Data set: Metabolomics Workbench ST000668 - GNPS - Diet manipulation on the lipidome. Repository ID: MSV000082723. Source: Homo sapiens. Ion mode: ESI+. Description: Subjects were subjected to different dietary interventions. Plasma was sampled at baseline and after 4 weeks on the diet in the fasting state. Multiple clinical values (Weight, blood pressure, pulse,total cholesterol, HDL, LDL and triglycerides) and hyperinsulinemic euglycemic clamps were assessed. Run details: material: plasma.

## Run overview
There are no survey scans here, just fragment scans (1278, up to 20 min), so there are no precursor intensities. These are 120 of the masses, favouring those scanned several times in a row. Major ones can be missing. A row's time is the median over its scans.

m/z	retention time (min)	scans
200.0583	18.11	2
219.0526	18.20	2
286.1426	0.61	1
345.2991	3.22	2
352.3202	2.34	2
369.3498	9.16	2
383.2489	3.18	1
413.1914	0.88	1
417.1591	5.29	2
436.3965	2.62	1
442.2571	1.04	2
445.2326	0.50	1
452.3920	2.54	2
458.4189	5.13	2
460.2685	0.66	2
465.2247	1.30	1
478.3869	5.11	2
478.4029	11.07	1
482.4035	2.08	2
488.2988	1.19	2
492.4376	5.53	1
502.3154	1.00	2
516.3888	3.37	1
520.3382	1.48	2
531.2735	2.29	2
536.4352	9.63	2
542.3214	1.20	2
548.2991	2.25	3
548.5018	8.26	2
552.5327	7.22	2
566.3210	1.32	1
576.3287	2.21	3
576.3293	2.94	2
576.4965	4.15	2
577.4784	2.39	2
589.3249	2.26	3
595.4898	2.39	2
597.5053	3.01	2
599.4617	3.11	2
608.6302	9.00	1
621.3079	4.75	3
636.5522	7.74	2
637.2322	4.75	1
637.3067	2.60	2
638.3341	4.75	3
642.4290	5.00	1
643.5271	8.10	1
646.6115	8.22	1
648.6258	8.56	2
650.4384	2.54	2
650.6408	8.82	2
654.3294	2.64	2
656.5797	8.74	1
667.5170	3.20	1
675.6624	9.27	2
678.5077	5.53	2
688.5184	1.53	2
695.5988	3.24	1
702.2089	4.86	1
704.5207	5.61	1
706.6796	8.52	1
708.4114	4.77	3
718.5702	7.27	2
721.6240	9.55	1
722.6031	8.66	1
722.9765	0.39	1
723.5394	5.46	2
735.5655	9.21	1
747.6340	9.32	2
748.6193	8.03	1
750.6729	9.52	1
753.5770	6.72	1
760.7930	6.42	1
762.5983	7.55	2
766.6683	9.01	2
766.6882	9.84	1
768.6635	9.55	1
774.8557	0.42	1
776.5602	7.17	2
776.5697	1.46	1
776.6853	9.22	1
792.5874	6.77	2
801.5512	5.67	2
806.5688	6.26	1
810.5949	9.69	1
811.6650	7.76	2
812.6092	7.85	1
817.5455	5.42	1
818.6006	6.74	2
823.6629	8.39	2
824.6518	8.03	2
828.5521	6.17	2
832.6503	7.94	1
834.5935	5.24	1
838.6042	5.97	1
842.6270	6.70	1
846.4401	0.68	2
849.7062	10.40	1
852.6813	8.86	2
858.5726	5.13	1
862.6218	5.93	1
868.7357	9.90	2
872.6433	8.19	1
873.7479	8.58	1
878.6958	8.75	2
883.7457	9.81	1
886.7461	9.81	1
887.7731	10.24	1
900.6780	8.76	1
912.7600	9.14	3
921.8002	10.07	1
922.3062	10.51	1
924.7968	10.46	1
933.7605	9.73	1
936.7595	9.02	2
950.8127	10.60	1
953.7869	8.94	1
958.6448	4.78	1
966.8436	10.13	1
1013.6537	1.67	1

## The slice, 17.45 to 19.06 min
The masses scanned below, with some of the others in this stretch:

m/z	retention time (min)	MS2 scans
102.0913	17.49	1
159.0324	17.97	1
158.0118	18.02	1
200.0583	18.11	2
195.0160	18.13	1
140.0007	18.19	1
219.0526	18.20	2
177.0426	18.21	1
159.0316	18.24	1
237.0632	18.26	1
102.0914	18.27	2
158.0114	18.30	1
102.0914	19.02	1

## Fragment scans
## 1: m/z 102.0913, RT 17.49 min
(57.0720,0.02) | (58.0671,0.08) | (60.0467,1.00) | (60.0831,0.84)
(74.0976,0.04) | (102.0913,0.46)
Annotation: Tentative composition C5H12NO+.

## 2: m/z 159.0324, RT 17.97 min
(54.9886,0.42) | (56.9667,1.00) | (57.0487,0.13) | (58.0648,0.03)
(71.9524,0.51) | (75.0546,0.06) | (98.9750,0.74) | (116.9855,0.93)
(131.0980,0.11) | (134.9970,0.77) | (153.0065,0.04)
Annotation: Reads as inorganic or metal-containing ion. Estimated probability 0.80.

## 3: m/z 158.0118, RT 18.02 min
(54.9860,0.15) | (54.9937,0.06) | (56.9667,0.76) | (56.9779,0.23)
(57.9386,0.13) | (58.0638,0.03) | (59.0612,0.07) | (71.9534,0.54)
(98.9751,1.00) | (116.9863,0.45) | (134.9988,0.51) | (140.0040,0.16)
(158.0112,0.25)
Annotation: Reads as inorganic or metal-containing ion. Estimated probability 0.80.

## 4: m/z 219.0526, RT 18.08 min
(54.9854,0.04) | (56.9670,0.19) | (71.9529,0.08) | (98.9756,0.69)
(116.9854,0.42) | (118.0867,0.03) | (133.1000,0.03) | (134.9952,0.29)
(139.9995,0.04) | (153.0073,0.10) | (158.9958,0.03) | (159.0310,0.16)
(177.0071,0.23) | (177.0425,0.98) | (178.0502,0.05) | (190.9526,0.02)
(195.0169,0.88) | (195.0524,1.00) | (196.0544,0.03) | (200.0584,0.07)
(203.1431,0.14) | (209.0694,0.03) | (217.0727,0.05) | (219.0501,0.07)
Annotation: Losses from the precursor: C2H2O to 177.0425, C3H6 to 177.0071, C2H4O2 to 159.0310. Formula: undetermined. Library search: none.

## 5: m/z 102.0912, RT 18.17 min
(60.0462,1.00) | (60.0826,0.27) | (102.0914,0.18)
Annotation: Tentative composition C5H12NO+. Some main peaks are unassigned, so the spectrum may be mixed.

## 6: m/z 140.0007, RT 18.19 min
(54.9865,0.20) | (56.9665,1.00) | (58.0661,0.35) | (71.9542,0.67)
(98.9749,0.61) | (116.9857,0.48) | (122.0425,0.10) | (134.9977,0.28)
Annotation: Reads as inorganic or metal-containing ion. Estimated probability 0.80.

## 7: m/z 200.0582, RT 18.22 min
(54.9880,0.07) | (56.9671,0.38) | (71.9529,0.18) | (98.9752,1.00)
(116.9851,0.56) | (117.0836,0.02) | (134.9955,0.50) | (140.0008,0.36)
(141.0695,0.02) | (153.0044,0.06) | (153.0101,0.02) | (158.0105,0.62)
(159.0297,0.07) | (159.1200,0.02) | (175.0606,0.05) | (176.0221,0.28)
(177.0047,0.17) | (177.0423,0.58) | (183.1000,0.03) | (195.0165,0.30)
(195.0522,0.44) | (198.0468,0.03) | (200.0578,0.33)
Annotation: Reads as calcium adduct ion (CaC7H14NO3+). Estimated probability 0.80.

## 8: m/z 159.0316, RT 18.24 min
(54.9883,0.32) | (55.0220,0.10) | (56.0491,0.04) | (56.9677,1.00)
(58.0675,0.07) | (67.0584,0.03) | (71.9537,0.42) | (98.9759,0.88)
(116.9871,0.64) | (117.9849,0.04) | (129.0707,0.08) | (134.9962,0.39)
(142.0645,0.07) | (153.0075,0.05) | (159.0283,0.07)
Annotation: Reads as inorganic or metal-containing ion. Estimated probability 0.80.

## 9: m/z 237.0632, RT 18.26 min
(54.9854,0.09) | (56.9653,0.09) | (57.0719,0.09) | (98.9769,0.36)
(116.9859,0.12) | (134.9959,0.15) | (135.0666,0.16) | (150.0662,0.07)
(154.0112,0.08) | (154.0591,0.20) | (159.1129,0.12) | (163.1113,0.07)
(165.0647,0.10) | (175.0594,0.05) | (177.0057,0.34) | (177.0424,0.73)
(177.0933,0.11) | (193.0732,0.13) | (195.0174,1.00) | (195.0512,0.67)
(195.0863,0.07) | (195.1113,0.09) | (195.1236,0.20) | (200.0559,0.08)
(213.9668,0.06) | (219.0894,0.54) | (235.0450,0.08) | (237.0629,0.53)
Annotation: Reads as metal adduct ion. Estimated probability 0.68.

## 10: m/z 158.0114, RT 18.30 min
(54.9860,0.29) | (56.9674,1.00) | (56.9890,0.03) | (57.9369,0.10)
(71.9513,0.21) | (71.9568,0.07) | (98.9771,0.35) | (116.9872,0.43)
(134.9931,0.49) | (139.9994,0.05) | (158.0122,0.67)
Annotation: Reads as inorganic or metal-containing ion. Estimated probability 0.80.

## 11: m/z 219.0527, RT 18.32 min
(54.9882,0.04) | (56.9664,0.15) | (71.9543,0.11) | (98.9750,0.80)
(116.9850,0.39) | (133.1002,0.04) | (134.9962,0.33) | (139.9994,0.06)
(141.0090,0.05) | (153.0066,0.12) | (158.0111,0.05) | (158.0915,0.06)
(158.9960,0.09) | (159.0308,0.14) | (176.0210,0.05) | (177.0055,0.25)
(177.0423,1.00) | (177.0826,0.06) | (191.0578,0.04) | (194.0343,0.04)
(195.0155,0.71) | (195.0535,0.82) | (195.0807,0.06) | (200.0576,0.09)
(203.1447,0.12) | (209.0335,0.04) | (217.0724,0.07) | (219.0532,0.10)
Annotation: Losses from the precursor: C2H2O to 177.0423, C3H6 to 177.0055, C2H4O2 to 159.0308. Formula: undetermined. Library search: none.

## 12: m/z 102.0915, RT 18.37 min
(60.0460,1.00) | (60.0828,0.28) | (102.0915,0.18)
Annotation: Tentative composition C5H12NO+. Some main peaks are unassigned, so the spectrum may be mixed.

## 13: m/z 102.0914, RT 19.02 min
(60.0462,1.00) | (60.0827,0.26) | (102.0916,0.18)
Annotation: Tentative composition C5H12NO+. Some main peaks are unassigned, so the spectrum may be mixed.

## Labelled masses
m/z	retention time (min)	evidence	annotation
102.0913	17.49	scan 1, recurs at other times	tentatively C5H12NO+ (perhaps background, or a peak's tail)
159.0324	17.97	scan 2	probably an inorganic or metal-containing ion
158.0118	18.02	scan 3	probably an inorganic or metal-containing ion
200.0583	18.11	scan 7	probably a calcium adduct ion
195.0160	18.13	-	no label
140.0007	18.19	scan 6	probably an inorganic or metal-containing ion
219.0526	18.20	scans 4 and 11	no label
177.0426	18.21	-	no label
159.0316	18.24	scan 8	probably an inorganic or metal-containing ion
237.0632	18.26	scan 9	probably a metal adduct ion
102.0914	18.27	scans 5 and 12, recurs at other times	tentatively C5H12NO+ (the spectrum may be mixed) (perhaps background, or a peak's tail)
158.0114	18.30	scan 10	probably an inorganic or metal-containing ion
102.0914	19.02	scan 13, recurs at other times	tentatively C5H12NO+ (the spectrum may be mixed) (perhaps background, or a peak's tail)